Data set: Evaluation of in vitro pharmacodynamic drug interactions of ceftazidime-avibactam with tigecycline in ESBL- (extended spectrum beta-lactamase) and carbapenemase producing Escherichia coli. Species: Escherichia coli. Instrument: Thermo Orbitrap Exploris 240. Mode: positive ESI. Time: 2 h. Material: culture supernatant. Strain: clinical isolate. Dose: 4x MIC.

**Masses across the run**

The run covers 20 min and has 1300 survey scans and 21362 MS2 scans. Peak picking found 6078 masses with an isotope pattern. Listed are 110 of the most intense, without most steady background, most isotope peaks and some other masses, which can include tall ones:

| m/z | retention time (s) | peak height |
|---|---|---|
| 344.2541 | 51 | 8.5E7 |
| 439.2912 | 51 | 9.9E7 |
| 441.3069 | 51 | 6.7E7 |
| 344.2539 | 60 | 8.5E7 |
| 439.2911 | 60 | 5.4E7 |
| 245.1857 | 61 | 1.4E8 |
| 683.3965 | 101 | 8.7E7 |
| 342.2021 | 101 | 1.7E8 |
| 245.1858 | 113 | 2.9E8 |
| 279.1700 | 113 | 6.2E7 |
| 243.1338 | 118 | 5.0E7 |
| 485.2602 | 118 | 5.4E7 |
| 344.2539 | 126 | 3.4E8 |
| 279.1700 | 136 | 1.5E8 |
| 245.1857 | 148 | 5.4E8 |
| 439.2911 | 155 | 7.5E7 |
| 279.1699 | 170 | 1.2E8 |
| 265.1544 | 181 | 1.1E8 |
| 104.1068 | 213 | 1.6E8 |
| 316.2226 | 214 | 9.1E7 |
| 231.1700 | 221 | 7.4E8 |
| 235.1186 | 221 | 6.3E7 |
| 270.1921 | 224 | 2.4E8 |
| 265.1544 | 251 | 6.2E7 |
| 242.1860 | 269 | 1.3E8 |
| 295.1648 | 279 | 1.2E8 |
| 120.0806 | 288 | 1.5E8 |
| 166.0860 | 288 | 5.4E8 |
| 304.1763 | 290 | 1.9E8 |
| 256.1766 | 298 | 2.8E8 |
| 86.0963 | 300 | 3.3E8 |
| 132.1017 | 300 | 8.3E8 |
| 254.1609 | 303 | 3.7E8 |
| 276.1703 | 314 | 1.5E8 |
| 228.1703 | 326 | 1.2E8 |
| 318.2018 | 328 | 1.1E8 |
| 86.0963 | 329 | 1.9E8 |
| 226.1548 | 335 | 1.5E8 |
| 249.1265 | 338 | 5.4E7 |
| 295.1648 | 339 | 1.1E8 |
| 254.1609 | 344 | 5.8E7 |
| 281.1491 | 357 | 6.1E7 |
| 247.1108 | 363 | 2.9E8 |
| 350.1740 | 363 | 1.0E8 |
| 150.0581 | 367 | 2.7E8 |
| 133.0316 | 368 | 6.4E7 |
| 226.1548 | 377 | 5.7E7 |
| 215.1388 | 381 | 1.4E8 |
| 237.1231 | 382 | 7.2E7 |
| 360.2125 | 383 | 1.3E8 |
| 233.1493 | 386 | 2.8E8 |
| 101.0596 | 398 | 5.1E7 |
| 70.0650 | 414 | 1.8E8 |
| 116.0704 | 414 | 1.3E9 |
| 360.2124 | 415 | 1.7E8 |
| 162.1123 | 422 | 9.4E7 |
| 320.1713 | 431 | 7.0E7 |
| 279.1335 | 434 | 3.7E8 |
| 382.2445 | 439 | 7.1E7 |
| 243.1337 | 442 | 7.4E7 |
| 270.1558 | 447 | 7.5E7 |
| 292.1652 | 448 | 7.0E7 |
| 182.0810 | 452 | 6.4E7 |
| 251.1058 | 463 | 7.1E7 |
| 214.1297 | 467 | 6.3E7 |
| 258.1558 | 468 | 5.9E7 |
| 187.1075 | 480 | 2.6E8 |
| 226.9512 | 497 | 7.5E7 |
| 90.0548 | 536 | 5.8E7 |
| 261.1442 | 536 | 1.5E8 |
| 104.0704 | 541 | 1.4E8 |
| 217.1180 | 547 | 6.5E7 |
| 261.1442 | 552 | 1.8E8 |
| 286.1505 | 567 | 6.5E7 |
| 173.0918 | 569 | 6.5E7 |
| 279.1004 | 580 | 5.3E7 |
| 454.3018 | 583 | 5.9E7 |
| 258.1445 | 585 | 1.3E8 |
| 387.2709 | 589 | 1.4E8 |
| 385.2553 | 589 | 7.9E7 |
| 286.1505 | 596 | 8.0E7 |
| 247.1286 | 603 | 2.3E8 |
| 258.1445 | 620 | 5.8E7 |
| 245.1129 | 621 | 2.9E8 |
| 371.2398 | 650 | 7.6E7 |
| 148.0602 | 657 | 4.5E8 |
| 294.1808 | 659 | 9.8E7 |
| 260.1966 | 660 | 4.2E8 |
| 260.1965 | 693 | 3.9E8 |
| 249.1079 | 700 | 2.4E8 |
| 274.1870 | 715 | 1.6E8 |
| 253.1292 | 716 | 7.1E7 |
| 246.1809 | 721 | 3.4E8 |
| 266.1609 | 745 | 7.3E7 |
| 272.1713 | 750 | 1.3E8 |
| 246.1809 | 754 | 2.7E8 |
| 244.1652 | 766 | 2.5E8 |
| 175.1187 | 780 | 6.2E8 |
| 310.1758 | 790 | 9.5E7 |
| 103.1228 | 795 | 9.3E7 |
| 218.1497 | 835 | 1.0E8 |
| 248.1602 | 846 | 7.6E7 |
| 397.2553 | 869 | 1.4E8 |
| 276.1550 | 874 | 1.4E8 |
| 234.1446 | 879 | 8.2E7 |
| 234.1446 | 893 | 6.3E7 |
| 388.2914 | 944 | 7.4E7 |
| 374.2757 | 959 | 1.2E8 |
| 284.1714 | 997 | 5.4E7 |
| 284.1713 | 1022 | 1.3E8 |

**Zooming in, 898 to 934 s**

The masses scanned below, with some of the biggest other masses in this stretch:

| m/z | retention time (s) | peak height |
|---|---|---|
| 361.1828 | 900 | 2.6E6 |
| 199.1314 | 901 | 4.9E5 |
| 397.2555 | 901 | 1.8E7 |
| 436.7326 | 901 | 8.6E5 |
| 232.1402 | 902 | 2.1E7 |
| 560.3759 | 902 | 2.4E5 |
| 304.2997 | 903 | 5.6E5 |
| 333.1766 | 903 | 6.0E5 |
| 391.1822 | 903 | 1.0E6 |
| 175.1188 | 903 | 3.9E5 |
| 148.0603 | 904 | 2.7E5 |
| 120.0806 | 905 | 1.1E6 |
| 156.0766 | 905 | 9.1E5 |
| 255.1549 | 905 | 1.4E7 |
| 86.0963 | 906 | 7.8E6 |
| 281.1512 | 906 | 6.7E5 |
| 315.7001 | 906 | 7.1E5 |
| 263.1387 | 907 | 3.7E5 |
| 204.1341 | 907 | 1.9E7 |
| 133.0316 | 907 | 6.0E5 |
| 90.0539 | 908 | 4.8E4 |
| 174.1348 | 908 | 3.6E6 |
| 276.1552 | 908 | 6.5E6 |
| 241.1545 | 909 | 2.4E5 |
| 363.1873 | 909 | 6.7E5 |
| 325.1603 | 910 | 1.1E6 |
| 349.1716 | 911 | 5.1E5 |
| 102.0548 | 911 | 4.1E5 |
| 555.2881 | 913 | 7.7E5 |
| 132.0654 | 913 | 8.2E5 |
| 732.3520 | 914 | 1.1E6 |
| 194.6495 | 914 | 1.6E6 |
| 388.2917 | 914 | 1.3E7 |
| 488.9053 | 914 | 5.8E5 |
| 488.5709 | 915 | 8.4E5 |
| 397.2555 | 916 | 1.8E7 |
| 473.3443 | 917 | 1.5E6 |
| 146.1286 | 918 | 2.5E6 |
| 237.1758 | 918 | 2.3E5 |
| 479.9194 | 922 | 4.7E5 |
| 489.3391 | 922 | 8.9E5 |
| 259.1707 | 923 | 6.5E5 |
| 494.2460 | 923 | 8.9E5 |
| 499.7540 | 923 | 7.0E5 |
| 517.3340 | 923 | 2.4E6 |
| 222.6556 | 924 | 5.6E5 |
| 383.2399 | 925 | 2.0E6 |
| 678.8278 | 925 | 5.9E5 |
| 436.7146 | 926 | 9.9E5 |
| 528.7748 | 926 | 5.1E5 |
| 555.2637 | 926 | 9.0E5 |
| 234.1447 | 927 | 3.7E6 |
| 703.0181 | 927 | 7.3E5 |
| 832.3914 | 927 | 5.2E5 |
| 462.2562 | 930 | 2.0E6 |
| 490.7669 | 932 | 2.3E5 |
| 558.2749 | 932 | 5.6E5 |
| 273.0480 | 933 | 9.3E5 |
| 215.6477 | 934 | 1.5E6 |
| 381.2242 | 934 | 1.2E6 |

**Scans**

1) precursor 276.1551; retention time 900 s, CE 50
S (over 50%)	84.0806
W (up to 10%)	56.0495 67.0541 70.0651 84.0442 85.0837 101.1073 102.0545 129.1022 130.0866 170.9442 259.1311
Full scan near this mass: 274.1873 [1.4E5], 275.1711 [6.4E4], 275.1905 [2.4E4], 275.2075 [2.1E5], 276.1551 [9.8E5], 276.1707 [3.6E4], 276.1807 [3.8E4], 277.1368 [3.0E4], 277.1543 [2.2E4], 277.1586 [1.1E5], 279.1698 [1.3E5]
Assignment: Peaks explained: 129.1022 C6H13N2O+, 84.0806 C5H10N+, 56.0495 C3H6N+. Tentatively lysylglutamic acid, NCCCCC(N)C(=O)NC(CCC(=O)O)C(=O)O or a related isomer (C11H21N3O5, [M+H]+). Class: Carboxylic acids and derivatives.

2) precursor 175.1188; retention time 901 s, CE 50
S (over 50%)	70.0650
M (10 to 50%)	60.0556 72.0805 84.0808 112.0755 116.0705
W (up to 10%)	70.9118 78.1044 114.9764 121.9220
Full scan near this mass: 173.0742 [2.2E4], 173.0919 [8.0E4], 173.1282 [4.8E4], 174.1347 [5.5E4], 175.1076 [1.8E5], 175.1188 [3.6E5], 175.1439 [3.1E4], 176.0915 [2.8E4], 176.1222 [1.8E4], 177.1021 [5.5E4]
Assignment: Fragment formulas: 116.0705 C5H10NO2+, 84.0808 C5H10N+, 72.0805 C4H10N+, 70.0650 C4H8N+. Likely Arginine, NC(N)=NCCCC(N)C(=O)O (C6H14N4O2, [M+H]+). Class: Carboxylic acids and derivatives.
Possible structures for C6H14N4O2 [M+H]+ (probability): Arginine, NC(N)=NCCCC(N)C(=O)O (0.74); something else (0.26)

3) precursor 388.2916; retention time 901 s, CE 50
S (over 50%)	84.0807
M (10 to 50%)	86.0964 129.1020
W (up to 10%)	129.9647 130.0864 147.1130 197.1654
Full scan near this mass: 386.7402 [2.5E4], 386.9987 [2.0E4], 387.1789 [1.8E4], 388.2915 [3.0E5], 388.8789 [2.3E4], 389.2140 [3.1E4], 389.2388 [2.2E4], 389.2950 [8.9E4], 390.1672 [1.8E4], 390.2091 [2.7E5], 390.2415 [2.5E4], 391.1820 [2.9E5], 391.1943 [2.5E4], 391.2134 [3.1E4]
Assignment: Fragments: 129.1020 C6H13N2O+, 86.0964 C5H12N+, 84.0807 C5H10N+. Likely formula C18H37N5O4 ([M+H]+, ion C18H38N5O4+).
Possible structures for C18H37N5O4 [M+H]+ (probability): lysylleucyllysine, CC(C)CC(NC(=O)C(N)CCCCN)C(=O)NC(CCCCN)C(=O)O (0.13); leucyllysyllysine, CC(C)CC(N)C(=O)NC(CCCCN)C(=O)NC(CCCCN)C(=O)O (0.04); lysylisoleucyllysine, CCC(C)C(NC(=O)C(N)CCCCN)C(=O)NC(CCCCN)C(=O)O (0.04); something else (0.79)

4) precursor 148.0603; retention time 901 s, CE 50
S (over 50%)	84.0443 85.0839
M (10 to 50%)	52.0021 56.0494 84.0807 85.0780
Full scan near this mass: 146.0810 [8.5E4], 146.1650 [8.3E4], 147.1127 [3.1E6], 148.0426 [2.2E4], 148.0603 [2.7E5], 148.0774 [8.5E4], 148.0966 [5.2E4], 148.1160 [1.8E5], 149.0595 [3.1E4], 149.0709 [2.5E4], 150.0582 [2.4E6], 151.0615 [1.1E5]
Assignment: Assigned product ions: 84.0443 C4H6NO+, 56.0494 C3H6N+. The ion is C5H10NO4+. May be an in-source fragment. The spectrum may be mixed.

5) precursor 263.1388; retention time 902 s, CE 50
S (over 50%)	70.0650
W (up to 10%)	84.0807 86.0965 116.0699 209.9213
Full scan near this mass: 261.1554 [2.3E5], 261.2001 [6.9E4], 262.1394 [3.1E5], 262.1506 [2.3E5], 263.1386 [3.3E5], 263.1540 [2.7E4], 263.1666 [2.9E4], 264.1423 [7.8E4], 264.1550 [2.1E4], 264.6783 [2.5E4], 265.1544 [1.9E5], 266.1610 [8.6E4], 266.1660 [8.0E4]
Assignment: Assigned product ions: 86.0965 C5H12N+, 84.0807 C5H10N+, 70.0650 C4H8N+. Likely formula C14H18N2O3 ([M+H]+, ion C14H19N2O3+).

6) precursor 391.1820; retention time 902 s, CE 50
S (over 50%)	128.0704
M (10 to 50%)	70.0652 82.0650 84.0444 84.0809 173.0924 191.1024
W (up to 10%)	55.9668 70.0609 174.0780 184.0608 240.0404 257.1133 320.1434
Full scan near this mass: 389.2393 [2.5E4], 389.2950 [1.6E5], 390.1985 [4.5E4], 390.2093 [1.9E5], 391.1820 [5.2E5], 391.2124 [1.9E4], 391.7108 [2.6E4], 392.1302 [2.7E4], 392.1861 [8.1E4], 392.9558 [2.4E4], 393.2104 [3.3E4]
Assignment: Assigned product ions: 191.1024 C7H15N2O4+, 128.0704 C6H10NO2+, 84.0809 C5H10N+, 82.0650 C5H8N+. Tentatively alanyl-gamma-glutamyl-meso-diaminopimelic acid, CC(N)C(=O)NC(CCC(=O)NC(CCCC(N)C(=O)O)C(=O)O)C(=O)O or a related isomer (C15H26N4O8, [M+H]+). Class: Carboxylic acids and derivatives.

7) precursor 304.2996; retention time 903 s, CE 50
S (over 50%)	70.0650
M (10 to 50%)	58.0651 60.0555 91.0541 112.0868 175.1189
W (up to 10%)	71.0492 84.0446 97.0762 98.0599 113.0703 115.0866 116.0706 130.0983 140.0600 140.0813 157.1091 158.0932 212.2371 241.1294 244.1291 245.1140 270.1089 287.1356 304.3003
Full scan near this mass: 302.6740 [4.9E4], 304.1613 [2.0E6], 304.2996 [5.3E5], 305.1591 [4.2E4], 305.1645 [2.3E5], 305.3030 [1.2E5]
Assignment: Fragment formulas: 91.0541 C7H7+, 70.0650 C4H8N+, 58.0651 C3H8N+. Tentatively Benzododecinium, CCCCCCCCCCCC[N+](C)(C)Cc1ccccc1 or a related isomer (C21H38N, [M]+). The spectrum may be mixed.

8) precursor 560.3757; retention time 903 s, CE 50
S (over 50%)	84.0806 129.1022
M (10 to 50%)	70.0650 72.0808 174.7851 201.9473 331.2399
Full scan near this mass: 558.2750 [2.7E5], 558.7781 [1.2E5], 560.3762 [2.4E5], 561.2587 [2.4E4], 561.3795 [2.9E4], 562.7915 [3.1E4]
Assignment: By mass alone: 129.1022 C6H13N2O+, 84.0806 C5H10N+, 72.0808 C4H10N+, 70.0650 C4H8N+. Often a marker: 84.0806 (lysine or pipecolate immonium), 70.0650 (proline immonium); isomers are possible.

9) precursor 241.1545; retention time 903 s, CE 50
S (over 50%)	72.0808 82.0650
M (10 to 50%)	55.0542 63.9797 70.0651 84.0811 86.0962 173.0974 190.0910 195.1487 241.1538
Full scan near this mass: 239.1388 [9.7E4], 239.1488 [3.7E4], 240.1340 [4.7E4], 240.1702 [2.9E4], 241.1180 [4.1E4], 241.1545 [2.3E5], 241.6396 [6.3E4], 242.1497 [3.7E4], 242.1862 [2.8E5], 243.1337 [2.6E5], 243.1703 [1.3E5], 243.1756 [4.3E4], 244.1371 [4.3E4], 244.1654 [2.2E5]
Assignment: Fragments: 195.1487 C11H19N2O+, 86.0962 C5H12N+, 82.0650 C5H8N+, 72.0808 C4H10N+, 70.0651 C4H8N+, 55.0542 C4H7+. The ion is C12H21N2O3+. Class: Carboxylic acids and derivatives.

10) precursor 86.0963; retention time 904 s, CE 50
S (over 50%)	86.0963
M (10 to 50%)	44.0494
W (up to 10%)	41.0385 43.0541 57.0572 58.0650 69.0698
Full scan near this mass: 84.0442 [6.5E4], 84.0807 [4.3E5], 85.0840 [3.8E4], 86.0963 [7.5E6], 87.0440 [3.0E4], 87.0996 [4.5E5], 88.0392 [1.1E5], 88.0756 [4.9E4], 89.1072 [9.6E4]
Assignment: Assigned product ions: 69.0698 C5H9+, 44.0494 C2H6N+, 43.0541 C3H7+, 41.0385 C3H5+. The ion is C5H12N+. May be an in-source fragment.

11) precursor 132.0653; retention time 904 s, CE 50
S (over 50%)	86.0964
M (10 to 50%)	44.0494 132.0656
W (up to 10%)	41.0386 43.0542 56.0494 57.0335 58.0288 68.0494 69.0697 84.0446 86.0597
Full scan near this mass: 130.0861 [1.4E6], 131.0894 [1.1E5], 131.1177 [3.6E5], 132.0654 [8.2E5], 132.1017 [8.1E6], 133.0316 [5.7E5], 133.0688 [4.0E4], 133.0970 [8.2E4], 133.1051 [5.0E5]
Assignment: Peaks explained: 57.0335 C3H5O+, 44.0494 C2H6N+. The ion is C5H10NO3+. Some main peaks are unassigned, so the spectrum may be mixed. The spectrum may be mixed.

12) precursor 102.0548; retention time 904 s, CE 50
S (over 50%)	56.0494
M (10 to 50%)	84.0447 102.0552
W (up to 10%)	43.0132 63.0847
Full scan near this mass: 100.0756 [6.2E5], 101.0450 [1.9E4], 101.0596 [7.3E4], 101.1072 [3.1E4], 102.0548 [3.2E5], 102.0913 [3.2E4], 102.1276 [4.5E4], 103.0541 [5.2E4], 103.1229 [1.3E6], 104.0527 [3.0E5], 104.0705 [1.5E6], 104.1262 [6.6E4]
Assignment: Peaks explained: 84.0447 C4H6NO+, 56.0494 C3H6N+. The ion is C4H8NO2+. May be an in-source fragment.

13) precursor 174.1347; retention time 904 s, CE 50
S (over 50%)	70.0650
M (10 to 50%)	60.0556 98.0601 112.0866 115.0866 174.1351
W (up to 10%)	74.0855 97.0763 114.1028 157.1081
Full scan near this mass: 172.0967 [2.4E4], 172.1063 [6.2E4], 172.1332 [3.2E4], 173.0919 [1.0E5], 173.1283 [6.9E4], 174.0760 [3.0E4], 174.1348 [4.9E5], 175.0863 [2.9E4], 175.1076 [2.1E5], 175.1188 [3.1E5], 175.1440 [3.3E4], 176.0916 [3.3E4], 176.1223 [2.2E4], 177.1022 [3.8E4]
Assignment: Assigned ions: 157.1081 C6H13N4O+, 115.0866 C5H11N2O+, 114.1028 C5H12N3+, 112.0866 C5H10N3+, 97.0763 C5H9N2+, 70.0650 C4H8N+. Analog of Arginine (N=C(N)NCCCC(N)C(=O)O); mass difference -0.9840, +HN -O. That gives C6H15N5O ([M+H]+). Likely change: O replaced by NH (such as acid to amide). The scaffold is a hypothesis.

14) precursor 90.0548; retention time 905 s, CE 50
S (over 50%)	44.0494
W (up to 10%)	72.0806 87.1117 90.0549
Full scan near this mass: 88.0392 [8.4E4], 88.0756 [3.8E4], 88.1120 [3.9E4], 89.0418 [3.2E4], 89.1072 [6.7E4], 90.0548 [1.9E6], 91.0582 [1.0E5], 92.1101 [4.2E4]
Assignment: Likely formula C3H7NO2 ([M+H]+, ion C3H8NO2+).
Possible structures for C3H7NO2 [M+H]+ (probability): Alanine, CC(N)C(=O)O (0.34); beta-Alanine, NCCC(=O)O (0.03); Sarcosine, CNCC(=O)O (0.03); something else (0.60)

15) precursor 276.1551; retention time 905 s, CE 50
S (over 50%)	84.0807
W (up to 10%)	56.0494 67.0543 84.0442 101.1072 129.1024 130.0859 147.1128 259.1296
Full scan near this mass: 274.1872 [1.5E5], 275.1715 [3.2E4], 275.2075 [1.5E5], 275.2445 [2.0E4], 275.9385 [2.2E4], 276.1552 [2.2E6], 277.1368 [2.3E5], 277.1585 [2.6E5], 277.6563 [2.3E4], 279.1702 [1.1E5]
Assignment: Tentatively lysylglutamic acid, NCCCCC(N)C(=O)NC(CCC(=O)O)C(=O)O or a related isomer (C11H21N3O5, [M+H]+). Class: Carboxylic acids and derivatives.

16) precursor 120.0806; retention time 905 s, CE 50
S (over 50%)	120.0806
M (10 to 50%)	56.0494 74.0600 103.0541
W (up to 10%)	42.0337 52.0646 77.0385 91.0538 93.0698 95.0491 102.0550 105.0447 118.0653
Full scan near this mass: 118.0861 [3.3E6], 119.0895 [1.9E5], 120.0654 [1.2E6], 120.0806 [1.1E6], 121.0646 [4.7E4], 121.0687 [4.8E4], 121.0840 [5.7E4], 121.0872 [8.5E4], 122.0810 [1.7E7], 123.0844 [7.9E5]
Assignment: Fragments: 103.0541 C8H7+, 93.0698 C7H9+, 56.0494 C3H6N+. The ion is C8H10N+. May be an in-source fragment.

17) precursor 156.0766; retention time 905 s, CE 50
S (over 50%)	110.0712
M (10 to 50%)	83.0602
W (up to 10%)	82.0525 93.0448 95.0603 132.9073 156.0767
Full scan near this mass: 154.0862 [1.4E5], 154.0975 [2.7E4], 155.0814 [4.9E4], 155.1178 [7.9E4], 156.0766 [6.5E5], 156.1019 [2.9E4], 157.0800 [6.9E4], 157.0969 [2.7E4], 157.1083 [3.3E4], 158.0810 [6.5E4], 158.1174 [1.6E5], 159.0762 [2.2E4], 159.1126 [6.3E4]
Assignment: Fragment formulas: 110.0712 C5H8N3+, 95.0603 C5H7N2+, 93.0448 C5H5N2+, 83.0602 C4H7N2+. C6H9N3O2, seen as [M+H]+. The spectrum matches histidine, [nH]1cncc1CC(N)C(=O)O (MSI level 2). (Organic acids and derivatives > Carboxylic acids and derivatives)

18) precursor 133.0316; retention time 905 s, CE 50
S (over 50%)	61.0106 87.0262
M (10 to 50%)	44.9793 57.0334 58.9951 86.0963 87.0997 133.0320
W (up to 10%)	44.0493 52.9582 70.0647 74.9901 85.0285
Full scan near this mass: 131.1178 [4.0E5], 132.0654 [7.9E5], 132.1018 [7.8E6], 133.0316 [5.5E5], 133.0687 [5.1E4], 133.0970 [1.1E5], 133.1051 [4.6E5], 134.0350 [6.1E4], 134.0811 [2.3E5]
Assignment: Precursor loses CH2O2 to 87.0262. By mass alone: 85.0285 C4H5O2+, 57.0334 C3H5O+. The spectrum may be mixed.

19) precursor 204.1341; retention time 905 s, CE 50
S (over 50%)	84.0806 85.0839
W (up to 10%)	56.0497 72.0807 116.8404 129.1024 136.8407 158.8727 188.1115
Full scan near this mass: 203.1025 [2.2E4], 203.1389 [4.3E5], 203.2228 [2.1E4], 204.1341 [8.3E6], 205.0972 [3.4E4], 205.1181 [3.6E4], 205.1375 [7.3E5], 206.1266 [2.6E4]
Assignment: Fragments: 84.0806 C5H10N+, 72.0807 C4H10N+, 56.0497 C3H6N+. Likely formula C8H17N3O3 ([M+H]+, ion C8H18N3O3+). Some main peaks are unassigned, so the spectrum may be mixed.

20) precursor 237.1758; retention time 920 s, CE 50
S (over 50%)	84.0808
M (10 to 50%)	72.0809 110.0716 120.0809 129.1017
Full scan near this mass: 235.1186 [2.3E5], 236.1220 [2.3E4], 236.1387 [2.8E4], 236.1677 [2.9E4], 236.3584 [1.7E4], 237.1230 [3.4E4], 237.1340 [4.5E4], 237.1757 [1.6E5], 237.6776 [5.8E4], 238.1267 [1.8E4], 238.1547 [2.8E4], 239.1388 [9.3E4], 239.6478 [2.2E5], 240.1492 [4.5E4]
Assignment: By mass alone: 72.0809 C4H10N+.

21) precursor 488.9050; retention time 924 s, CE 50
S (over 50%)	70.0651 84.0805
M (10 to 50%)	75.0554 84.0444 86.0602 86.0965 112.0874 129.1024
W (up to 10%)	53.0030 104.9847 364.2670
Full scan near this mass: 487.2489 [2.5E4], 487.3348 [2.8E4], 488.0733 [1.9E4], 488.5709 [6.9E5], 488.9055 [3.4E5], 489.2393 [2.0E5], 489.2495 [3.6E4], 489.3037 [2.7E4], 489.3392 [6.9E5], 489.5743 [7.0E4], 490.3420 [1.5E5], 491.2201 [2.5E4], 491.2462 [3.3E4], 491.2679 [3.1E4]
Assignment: By mass alone: 129.1024 C6H13N2O+, 86.0602 C4H8NO+, 84.0805 C5H10N+, 84.0444 C4H6NO+, 70.0651 C4H8N+. Often a marker: 84.0805 (lysine or pipecolate immonium), 84.0444 (glutamate or glutamine fragment), 70.0651 (proline immonium); isomers are possible. The spectrum may be mixed.

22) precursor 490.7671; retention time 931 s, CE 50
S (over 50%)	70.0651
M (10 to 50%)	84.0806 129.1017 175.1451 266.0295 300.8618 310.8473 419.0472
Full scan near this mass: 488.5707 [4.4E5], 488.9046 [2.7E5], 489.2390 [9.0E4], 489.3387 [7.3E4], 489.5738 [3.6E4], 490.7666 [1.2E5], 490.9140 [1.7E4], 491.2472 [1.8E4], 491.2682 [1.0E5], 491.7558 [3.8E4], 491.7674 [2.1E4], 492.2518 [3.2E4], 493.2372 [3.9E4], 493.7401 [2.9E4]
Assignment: By mass alone: 84.0806 C5H10N+, 70.0651 C4H8N+. Often a marker: 84.0806 (lysine or pipecolate immonium), 70.0651 (proline immonium); isomers are possible.

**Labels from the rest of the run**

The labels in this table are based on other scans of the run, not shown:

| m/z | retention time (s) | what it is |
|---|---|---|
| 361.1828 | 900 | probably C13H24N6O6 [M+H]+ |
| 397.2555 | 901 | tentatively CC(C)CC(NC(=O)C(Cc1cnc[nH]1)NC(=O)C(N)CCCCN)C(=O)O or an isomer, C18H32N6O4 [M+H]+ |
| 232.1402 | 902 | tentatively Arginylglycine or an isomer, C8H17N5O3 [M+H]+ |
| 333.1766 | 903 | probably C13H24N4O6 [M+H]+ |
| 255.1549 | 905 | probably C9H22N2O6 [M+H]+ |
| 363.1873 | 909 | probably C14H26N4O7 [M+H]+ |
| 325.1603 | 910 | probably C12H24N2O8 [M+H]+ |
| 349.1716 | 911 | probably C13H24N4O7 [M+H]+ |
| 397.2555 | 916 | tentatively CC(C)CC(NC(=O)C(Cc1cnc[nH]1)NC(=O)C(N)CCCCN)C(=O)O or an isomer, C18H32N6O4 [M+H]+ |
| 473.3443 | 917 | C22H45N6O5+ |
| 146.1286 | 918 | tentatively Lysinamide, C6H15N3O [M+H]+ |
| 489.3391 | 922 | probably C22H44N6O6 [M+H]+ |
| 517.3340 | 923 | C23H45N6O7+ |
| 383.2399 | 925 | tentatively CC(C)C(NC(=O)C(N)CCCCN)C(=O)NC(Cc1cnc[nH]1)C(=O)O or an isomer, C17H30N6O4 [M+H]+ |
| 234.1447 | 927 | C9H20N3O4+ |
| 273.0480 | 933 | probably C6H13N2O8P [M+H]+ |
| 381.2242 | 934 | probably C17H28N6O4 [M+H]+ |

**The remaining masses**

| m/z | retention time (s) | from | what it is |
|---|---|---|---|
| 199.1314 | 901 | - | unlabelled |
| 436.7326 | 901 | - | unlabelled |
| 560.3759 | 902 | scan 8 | unlabelled |
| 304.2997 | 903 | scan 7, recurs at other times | tentatively Benzododecinium or an isomer, C21H38N [M]+ (the spectrum may be mixed), usually a lab contaminant (perhaps background, or a peak's tail) |
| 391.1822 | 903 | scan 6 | tentatively alanyl-gamma-glutamyl-meso-diaminopimelic acid or an isomer, C15H26N4O8 [M+H]+ |
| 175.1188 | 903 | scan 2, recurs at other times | likely Arginine, C6H14N4O2 [M+H]+ (perhaps background, or a peak's tail) |
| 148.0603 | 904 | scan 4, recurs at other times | probably C5H10NO4+ (the spectrum may be mixed) (perhaps background, or a peak's tail) |
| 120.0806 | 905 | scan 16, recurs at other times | C8H10N+ (perhaps background, or a peak's tail) |
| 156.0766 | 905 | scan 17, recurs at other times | putatively histidine, C6H9N3O2 [M+H]+ (perhaps background, or a peak's tail) |
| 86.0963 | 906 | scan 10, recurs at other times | C5H12N+ (perhaps background, or a peak's tail) |
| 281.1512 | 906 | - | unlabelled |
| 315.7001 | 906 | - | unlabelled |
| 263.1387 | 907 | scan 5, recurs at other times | probably C14H18N2O3 [M+H]+ (perhaps background, or a peak's tail) |
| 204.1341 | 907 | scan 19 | probably C8H17N3O3 [M+H]+ (the spectrum may be mixed) |
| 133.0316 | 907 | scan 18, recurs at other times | unlabelled (perhaps background, or a peak's tail) |
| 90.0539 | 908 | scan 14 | probably C3H7NO2 [M+H]+ |
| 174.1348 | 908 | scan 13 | probably C6H15N5O [M+H]+ |
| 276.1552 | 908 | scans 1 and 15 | tentatively lysylglutamic acid or an isomer, C11H21N3O5 [M+H]+ |
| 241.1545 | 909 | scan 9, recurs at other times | C12H21N2O3+ (perhaps background, or a peak's tail) |
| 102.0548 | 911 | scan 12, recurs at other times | C4H8NO2+ (perhaps background, or a peak's tail) |
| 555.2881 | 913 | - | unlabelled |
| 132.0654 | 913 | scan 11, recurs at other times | probably C5H10NO3+ (the spectrum may be mixed) (perhaps background, or a peak's tail) |
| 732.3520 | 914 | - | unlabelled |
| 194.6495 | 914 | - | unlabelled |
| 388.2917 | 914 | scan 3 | probably C18H37N5O4 [M+H]+ |
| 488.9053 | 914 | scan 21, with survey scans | probably an isotope peak of 488.5709 |
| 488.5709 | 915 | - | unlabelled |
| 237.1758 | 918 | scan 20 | unlabelled |
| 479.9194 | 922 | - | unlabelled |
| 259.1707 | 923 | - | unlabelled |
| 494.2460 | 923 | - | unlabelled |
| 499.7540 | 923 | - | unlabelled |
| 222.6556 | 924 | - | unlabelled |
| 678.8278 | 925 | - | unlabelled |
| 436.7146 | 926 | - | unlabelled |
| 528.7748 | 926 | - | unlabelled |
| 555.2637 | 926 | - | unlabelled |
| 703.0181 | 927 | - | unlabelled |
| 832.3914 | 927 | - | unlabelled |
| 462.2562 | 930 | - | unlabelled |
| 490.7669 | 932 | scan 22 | unlabelled |
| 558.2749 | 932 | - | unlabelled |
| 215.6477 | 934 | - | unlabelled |